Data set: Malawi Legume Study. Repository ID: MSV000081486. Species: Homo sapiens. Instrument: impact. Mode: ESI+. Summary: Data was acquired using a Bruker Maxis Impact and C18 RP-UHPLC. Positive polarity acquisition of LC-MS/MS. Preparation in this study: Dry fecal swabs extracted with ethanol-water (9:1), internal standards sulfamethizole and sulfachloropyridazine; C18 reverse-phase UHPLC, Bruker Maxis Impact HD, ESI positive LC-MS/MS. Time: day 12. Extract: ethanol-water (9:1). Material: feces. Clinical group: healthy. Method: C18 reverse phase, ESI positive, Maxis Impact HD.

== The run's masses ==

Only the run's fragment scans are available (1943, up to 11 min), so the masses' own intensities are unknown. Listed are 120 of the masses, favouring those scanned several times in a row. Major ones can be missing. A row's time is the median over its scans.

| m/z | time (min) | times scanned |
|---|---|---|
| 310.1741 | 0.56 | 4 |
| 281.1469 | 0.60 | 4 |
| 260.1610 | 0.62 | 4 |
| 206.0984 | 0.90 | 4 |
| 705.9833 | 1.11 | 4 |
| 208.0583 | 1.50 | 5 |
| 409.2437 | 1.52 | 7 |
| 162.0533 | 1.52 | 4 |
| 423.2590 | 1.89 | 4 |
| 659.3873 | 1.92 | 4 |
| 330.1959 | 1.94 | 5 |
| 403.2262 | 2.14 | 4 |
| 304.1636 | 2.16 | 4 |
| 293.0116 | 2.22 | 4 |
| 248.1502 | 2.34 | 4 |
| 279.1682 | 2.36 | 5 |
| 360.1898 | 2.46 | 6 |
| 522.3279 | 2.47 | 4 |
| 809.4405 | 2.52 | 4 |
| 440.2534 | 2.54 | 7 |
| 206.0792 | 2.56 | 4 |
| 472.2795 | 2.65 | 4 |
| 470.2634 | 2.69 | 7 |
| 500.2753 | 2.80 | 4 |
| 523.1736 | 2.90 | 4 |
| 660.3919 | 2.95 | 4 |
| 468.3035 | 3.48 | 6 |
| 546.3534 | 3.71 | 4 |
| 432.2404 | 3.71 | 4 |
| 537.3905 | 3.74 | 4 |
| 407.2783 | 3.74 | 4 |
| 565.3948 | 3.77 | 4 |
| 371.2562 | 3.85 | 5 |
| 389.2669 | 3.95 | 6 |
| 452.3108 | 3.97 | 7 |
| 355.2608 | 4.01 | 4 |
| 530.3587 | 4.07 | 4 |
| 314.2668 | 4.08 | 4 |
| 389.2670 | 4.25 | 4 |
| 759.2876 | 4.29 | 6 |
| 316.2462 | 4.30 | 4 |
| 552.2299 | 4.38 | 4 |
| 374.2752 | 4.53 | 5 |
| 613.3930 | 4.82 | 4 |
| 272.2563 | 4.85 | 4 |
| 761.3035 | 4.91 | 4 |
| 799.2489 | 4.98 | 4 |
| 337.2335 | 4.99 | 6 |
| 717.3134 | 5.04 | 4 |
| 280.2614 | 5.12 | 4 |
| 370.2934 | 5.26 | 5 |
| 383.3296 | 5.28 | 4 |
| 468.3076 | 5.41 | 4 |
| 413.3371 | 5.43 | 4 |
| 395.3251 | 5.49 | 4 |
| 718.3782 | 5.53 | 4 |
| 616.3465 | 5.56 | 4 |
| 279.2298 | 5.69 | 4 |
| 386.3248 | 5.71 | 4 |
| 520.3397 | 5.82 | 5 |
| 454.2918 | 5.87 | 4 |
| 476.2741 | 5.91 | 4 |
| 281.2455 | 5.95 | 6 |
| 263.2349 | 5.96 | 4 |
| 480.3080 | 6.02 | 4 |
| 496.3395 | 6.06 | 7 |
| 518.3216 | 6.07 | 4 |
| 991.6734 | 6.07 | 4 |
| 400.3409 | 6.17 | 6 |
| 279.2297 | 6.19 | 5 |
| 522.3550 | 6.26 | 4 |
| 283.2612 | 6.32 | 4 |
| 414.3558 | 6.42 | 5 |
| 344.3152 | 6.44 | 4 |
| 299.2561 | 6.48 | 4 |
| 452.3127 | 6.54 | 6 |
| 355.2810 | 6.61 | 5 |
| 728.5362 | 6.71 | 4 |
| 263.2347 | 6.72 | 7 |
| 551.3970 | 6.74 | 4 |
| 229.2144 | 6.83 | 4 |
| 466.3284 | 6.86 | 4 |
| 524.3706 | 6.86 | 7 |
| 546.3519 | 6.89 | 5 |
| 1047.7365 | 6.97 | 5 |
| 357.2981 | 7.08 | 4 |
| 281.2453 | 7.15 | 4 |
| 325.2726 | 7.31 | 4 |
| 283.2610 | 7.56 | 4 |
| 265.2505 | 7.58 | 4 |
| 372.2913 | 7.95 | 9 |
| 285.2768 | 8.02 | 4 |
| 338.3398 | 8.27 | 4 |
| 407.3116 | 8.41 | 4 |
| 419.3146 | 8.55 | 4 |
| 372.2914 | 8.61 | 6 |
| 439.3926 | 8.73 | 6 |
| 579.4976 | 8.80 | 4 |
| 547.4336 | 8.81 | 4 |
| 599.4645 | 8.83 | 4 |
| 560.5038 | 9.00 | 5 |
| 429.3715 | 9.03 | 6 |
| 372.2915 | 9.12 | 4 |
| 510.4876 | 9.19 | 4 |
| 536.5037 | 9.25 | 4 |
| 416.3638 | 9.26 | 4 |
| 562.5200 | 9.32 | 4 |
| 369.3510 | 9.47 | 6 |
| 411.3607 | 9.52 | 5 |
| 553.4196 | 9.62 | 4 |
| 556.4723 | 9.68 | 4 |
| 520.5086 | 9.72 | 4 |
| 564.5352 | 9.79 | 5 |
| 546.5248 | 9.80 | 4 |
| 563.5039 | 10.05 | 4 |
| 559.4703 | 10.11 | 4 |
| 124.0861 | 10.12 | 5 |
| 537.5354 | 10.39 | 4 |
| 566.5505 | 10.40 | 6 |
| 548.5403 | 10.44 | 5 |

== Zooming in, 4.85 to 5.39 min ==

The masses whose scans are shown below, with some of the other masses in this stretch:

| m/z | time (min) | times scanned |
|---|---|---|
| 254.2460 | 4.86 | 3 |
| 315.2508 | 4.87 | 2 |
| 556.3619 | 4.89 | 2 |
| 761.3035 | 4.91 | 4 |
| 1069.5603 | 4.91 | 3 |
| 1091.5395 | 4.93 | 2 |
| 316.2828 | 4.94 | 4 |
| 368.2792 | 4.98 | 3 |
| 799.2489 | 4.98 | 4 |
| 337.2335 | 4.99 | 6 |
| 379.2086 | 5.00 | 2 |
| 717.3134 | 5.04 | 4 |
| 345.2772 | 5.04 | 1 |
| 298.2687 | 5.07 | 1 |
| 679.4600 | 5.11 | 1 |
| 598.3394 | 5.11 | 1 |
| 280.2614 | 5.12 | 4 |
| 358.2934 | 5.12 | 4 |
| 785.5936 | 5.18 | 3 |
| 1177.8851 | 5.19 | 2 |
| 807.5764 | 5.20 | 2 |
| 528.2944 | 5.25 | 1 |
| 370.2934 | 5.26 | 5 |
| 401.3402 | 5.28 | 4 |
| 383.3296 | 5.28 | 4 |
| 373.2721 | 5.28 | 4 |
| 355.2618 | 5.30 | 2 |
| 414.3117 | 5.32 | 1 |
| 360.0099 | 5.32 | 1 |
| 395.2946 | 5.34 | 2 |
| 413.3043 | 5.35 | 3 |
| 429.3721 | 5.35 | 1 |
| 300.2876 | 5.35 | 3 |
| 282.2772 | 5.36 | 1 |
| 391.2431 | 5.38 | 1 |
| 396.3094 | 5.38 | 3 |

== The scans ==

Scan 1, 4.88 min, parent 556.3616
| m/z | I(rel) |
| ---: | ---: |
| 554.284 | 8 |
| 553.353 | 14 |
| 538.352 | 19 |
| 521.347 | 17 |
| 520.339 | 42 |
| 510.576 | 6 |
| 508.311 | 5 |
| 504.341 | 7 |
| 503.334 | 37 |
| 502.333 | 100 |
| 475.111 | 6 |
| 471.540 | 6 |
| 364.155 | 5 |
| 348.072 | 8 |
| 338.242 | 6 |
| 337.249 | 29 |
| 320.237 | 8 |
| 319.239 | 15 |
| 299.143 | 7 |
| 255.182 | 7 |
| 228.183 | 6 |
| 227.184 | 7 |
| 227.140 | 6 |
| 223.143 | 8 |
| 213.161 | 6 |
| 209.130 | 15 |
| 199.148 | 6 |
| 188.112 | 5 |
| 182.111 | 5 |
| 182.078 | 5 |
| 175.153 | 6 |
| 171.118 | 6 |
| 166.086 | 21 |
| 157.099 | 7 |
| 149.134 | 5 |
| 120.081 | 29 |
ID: [M+H]+ of C33H49NO6; probably Phe-CA, CC(CCC(=O)NC(Cc1ccccc1)C(=O)O)C1CCC2C3C(O)CC4CC(O)CCC4(C)C3CC(O)C12C or a near isomer.
Chance of each structure for C33H49NO6 [M+H]+:
42% Phe-CA, CC(CCC(=O)NC(Cc1ccccc1)C(=O)O)C1CCC2C3C(O)CC4CC(O)CCC4(C)C3CC(O)C12C
58% something else
Peak formulas, by exact mass:
m/z 120.081 C8H10N+
m/z 149.134 C11H17+
m/z 157.099 C12H13+
m/z 166.086 C9H12NO2+
m/z 171.118 C13H15+
m/z 199.148 C15H19+
m/z 209.130 C16H17+
m/z 213.161 C16H21+
m/z 227.140 C16H19O+
m/z 299.143 C22H19O+
m/z 319.239 C24H31+
m/z 320.237 C23H30N+
m/z 337.249 C24H33O+
m/z 502.333 C33H44NO3+
m/z 520.339 C33H46NO4+
m/z 538.352 C33H48NO5+

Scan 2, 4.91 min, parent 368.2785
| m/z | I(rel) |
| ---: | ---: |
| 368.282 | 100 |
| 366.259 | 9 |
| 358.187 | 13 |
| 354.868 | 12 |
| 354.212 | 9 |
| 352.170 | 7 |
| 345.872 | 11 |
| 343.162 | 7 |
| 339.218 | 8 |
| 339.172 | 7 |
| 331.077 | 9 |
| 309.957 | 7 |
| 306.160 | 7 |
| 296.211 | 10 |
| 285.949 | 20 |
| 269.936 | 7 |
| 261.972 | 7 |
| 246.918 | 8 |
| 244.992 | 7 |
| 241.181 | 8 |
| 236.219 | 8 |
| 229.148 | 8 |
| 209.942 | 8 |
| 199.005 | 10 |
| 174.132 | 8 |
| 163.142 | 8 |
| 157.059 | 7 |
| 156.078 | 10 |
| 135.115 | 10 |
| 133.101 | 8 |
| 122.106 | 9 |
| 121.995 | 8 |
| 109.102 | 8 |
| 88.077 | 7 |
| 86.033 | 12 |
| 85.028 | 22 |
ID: Best ion formula, uncertain: C21H38NO4+.

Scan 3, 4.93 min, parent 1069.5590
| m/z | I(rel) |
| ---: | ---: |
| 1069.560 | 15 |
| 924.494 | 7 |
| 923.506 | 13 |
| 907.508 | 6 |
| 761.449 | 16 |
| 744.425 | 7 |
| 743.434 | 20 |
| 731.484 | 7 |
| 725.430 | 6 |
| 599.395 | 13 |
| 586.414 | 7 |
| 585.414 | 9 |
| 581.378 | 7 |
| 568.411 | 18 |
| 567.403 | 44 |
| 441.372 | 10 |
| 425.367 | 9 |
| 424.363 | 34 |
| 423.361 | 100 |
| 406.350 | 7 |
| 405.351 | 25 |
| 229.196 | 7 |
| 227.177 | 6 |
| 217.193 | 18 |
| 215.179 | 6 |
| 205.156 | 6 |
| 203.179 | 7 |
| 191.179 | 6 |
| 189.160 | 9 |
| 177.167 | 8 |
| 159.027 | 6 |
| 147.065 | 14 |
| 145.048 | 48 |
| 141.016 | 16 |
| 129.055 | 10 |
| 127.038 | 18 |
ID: [M+H]+ of C54H84O21; a weak lead is Soyasaponin bg, CC1=C(O)C(=O)CC(OC2CC(C)(C)CC3C4=CCC5C6(C)CCC(OC7OC(C(=O)O)C(O)C(O)C7OC7OC(CO)C(O)C(O)C7OC7OC(C)C(O)C(O)C7O)C(C)(CO)C6CCC5(C)C4(C)CCC23C)O1 or something close to it.
Peak formulas, by exact mass:
m/z 127.038 C6H7O3+
m/z 129.055 C6H9O3+
m/z 141.016 C6H5O4+
m/z 145.048 C6H9O4+
m/z 147.065 C6H11O4+
m/z 159.027 C6H7O5+
m/z 191.179 C14H23+
m/z 203.179 C15H23+
m/z 205.156 C14H21O+
m/z 215.179 C16H23+
m/z 217.193 C16H25+
m/z 227.177 C17H23+
m/z 229.196 C17H25+
m/z 423.361 C30H47O+
m/z 441.372 C30H49O2+
m/z 1069.560 C54H85O21+ (precursor)

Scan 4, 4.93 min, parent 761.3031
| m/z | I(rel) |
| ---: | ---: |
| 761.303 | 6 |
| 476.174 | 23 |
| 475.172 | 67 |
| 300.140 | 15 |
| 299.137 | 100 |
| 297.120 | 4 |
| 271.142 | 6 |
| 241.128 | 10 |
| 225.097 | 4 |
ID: Best ion formula, uncertain: C39H45N4O12+.

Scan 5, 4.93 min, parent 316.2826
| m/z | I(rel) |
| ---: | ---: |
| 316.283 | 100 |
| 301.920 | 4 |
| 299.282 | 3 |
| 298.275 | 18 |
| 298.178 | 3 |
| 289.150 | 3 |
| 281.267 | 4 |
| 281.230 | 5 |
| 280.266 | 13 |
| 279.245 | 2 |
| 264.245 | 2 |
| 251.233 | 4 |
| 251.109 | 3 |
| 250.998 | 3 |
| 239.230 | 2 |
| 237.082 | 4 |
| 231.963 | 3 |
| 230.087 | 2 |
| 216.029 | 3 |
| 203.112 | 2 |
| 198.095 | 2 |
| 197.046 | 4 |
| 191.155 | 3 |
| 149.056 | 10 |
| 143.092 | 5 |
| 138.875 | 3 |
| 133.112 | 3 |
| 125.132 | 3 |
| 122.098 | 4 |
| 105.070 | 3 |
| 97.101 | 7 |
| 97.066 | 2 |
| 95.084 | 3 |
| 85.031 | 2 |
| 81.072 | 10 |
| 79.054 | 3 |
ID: Best ion formula, uncertain: C18H38NO3+.

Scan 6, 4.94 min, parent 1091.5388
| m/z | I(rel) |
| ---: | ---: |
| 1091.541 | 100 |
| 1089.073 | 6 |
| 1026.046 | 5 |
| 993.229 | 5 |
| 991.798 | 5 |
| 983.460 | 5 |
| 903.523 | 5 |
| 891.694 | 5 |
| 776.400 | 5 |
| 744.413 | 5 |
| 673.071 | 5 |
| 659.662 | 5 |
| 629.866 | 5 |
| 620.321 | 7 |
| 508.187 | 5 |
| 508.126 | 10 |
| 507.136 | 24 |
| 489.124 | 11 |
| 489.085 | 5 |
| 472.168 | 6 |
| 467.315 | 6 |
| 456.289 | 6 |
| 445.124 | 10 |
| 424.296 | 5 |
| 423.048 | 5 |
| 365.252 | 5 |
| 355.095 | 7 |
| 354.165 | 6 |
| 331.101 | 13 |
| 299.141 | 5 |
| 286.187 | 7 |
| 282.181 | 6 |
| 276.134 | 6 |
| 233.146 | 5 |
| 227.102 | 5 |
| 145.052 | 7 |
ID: Comes out with scan 3, and the two masses fit one molecule, C54H84O21, as [M+H]+ there and [M+Na]+ here. [M+Na]+ of C54H84O21; probably Soyasaponin bg, CC1=C(O)C(=O)CC(OC2CC(C)(C)CC3C4=CCC5C6(C)CCC(OC7OC(C(=O)O)C(O)C(O)C7OC7OC(CO)C(O)C(O)C7OC7OC(C)C(O)C(O)C7O)C(C)(CO)C6CCC5(C)C4(C)CCC23C)O1 or a near isomer.
Peak formulas, by exact mass:
m/z 227.102 C13H16NaO2+
m/z 365.252 C18H37O7+
m/z 1091.541 C54H84NaO21+ (precursor)

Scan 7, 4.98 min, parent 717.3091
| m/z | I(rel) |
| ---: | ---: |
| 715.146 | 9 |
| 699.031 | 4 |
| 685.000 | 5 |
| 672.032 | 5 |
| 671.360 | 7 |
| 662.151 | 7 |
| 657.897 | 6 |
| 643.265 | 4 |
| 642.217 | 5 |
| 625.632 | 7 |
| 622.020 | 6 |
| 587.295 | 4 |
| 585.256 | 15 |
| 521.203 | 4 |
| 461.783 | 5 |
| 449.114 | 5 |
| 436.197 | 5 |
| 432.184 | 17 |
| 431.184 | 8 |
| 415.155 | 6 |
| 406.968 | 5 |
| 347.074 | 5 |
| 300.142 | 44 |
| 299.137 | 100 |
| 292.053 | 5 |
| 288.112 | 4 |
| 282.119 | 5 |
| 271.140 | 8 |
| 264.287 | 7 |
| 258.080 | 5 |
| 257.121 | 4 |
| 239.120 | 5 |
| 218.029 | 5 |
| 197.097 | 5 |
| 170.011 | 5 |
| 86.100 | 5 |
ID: Best ion formula, uncertain: C38H45N4O10+. A better scan would help confirm this.
Chance of each structure for C38H44N4O10 [M+H]+:
25% C=CC1=C(C)C(=Cc2[nH]c(Cc3[nH]c(C=C4NC(=O)C(C)=C4C=C)c(C)c3CCC(=O)O)c(CCC(=O)OC3OCC(O)C(O)C3O)c2C)NC1=O
75% something else
Peak formulas, by exact mass:
m/z 197.097 C14H13O+
m/z 218.029 C7H8NO7+
m/z 239.120 C15H15N2O+
m/z 258.080 C7H16NO9+
m/z 288.112 C18H14N3O+
m/z 292.053 C12H10N3O6+
m/z 449.114 C20H21N2O10+
m/z 643.265 C36H39N2O9+

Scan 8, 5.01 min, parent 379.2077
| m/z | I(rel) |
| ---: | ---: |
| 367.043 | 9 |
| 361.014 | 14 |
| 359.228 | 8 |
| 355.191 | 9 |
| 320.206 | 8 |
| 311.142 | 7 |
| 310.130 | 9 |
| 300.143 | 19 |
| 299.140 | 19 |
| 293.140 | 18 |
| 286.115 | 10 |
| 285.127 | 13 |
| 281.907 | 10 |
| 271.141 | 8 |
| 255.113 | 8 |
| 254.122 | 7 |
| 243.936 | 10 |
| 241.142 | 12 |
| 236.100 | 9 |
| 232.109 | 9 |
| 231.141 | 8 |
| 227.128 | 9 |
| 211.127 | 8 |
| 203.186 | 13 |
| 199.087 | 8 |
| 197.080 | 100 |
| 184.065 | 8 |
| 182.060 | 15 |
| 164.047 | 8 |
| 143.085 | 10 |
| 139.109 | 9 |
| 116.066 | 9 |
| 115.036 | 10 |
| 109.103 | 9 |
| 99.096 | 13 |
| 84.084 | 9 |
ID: [M+H]+ of C21H30O6; best candidate, uncertain: CCCCCCCCCC(=CC1=C(C)C(=O)C(OC)=C(OC)C1=O)C(=O)O.
Chance of each structure for C21H30O6 [M+H]+:
56% CCCCCCCCCC(=CC1=C(C)C(=O)C(OC)=C(OC)C1=O)C(=O)O
44% something else
Peak formulas, by exact mass:
m/z 139.109 C9H15O+
m/z 143.085 C11H11+
m/z 197.080 C10H13O4+
m/z 227.128 C12H19O4+
m/z 241.142 C13H21O4+
m/z 293.140 C16H21O5+

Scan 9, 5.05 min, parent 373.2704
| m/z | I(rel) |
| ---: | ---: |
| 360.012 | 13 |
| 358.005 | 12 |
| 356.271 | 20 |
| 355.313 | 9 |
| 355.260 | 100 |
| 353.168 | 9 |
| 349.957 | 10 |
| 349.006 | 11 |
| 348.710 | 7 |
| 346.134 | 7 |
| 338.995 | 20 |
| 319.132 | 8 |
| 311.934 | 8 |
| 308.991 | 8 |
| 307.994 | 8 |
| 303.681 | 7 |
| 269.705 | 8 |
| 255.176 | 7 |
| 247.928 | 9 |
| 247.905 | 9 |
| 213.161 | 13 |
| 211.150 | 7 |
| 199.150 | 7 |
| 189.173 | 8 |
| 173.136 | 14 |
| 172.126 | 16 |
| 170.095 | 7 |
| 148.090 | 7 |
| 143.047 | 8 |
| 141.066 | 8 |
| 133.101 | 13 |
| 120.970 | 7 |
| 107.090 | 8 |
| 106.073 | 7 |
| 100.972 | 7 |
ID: Best ion formula, uncertain: C24H37O3+.
Peak formulas, by exact mass:
m/z 133.101 C10H13+
m/z 143.047 C10H7O+
m/z 211.150 C16H19+
m/z 213.161 C16H21+
m/z 255.176 C18H23O+
m/z 355.260 C24H35O2+

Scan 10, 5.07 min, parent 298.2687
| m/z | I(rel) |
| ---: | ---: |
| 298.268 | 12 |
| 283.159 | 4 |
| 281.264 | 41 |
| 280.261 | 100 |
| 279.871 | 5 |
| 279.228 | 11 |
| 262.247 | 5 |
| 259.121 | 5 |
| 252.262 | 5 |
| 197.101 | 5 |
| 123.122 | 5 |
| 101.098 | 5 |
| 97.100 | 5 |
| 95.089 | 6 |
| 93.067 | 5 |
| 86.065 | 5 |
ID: Best ion formula, uncertain: C18H36NO2+. A better scan would help confirm this.
Peak formulas, by exact mass:
m/z 97.100 C7H13+
m/z 280.261 C18H34NO+

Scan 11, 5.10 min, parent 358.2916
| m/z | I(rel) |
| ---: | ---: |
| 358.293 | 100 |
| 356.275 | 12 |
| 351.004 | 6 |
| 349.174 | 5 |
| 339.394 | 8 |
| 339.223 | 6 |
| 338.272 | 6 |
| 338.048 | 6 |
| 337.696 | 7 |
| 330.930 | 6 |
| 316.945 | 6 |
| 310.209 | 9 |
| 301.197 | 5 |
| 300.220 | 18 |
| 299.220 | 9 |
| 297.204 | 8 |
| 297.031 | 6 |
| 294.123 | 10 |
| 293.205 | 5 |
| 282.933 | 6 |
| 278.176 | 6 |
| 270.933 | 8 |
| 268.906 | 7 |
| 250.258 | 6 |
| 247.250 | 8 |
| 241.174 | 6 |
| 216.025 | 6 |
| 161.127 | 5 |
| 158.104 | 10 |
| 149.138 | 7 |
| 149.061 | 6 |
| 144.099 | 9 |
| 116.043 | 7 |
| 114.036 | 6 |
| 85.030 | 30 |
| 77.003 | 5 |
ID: Best ion formula, uncertain: C20H40NO4+. A better scan would help confirm this.

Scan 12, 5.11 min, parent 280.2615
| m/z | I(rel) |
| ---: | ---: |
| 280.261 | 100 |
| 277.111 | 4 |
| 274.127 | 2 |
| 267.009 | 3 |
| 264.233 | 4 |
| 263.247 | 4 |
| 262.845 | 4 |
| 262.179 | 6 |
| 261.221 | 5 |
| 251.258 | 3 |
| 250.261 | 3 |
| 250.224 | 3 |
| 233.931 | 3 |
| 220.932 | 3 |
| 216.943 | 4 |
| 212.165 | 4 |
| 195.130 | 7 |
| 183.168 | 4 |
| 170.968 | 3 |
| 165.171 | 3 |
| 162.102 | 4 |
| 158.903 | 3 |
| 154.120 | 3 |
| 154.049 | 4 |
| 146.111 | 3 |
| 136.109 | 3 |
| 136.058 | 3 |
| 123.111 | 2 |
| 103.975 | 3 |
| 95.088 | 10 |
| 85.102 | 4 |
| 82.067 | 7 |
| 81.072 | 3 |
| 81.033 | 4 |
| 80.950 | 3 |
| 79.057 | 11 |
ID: Best ion formula, uncertain: C18H34NO+. A better scan would help confirm this.

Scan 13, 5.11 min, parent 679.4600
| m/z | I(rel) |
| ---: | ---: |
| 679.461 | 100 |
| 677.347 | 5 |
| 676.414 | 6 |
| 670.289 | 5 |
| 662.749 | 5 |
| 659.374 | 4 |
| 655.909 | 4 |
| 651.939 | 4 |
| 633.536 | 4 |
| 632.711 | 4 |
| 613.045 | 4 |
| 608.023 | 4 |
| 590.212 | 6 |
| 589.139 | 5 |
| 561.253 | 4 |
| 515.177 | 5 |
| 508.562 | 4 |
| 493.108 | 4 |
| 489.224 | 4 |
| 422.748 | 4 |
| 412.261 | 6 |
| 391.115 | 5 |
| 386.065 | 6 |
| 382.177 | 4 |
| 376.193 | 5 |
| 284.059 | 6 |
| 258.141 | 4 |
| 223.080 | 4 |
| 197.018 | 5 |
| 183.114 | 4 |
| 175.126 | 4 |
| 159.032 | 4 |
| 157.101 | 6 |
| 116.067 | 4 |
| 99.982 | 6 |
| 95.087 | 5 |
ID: Best ion formula, uncertain: C33H68NaO12+. Another ion of the same compound would help confirm this.

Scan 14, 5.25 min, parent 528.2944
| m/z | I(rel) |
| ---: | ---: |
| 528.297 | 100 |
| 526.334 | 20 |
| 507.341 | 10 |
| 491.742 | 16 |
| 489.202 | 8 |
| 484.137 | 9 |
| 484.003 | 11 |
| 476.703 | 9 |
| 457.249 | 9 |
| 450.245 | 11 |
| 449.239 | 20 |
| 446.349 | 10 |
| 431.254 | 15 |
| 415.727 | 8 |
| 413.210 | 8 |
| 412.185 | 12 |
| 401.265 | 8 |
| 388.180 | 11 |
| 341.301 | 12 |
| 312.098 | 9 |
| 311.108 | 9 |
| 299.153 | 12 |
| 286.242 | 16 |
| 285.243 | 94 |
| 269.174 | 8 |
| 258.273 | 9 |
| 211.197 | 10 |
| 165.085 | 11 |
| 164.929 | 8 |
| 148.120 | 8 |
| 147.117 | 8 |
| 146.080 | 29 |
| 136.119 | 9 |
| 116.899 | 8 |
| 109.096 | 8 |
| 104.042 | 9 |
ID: Losses from the precursor: C6H6 to 450.245. Fragments with one fitting formula: 146.080 C6H12NO3+. No confident formula. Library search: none.

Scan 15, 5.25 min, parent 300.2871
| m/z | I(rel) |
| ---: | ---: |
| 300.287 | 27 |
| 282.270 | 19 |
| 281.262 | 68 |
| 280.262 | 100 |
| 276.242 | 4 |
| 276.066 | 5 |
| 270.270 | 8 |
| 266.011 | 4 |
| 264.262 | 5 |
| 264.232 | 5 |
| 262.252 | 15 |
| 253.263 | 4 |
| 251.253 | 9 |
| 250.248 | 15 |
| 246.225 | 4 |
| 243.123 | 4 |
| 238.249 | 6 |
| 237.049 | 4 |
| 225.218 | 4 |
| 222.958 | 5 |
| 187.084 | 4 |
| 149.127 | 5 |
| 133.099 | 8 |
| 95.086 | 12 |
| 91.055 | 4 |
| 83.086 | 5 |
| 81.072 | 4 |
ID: Best ion formula, uncertain: C18H38NO2+.

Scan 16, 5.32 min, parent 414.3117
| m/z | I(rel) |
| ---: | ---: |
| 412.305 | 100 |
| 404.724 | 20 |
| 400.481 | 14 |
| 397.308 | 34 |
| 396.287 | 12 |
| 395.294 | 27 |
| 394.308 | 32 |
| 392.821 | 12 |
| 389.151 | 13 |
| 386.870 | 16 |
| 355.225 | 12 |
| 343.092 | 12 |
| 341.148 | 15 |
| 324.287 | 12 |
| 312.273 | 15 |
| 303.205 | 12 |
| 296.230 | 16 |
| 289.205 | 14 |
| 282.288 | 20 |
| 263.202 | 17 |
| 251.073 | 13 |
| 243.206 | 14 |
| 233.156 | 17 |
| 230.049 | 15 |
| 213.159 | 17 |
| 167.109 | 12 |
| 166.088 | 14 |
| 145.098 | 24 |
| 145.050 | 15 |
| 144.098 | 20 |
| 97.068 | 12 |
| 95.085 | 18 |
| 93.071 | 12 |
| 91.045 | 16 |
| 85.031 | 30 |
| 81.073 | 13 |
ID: Losses from the precursor: HF to 394.308. Fragments with one fitting formula: 93.071 C7H9+. No confident formula. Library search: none.

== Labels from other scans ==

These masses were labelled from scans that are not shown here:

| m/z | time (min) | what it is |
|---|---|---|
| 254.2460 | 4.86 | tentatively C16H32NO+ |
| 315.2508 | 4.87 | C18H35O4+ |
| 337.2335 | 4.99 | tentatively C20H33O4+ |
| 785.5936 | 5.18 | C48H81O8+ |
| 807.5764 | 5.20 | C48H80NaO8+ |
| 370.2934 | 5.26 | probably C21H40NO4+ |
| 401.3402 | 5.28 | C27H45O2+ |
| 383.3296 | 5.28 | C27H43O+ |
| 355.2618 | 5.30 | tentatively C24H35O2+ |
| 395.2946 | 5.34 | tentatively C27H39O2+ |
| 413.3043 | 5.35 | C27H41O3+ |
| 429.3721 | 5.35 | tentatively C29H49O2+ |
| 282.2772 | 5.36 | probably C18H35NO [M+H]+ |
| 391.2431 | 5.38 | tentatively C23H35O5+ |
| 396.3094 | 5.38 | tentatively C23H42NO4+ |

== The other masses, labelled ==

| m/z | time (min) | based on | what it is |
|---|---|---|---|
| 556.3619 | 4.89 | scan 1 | likely Phe-CA or an isomer, C33H49NO6 [M+H]+ |
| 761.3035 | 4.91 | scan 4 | tentatively C39H45N4O12+ |
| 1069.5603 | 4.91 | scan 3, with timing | probably [M+H]+ of the molecule that gives 1091.5395 (likely Soyasaponin bg or an isomer) |
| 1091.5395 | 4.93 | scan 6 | likely Soyasaponin bg or an isomer, C54H84O21 [M+Na]+ |
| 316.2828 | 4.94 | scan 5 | tentatively C18H38NO3+ |
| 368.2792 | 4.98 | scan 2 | tentatively C21H38NO4+ |
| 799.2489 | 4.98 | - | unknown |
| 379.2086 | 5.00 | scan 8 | tentatively CCCCCCCCCC(=CC1=C(C)C(=O)C(OC)=C(OC)C1=O)C(=O)O, C21H30O6 [M+H]+ |
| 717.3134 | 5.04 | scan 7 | tentatively C38H45N4O10+ |
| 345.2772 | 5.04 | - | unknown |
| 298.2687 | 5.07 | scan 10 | tentatively C18H36NO2+ |
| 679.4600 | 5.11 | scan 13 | tentatively C33H68NaO12+ |
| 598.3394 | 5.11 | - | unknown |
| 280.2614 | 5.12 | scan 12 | tentatively C18H34NO+ |
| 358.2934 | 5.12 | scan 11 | tentatively C20H40NO4+ |
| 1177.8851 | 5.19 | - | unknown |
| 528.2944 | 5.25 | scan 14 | unknown |
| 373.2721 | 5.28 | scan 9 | tentatively C24H37O3+ |
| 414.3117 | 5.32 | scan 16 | unknown |
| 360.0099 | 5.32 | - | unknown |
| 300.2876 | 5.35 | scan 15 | tentatively C18H38NO2+ |

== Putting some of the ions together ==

- At 4.93 min, 2 masses probably come from one molecule, likely Soyasaponin bg or an isomer (C54H84O21): 1091.5395 [M+Na]+ and 1069.5603 [M+H]+.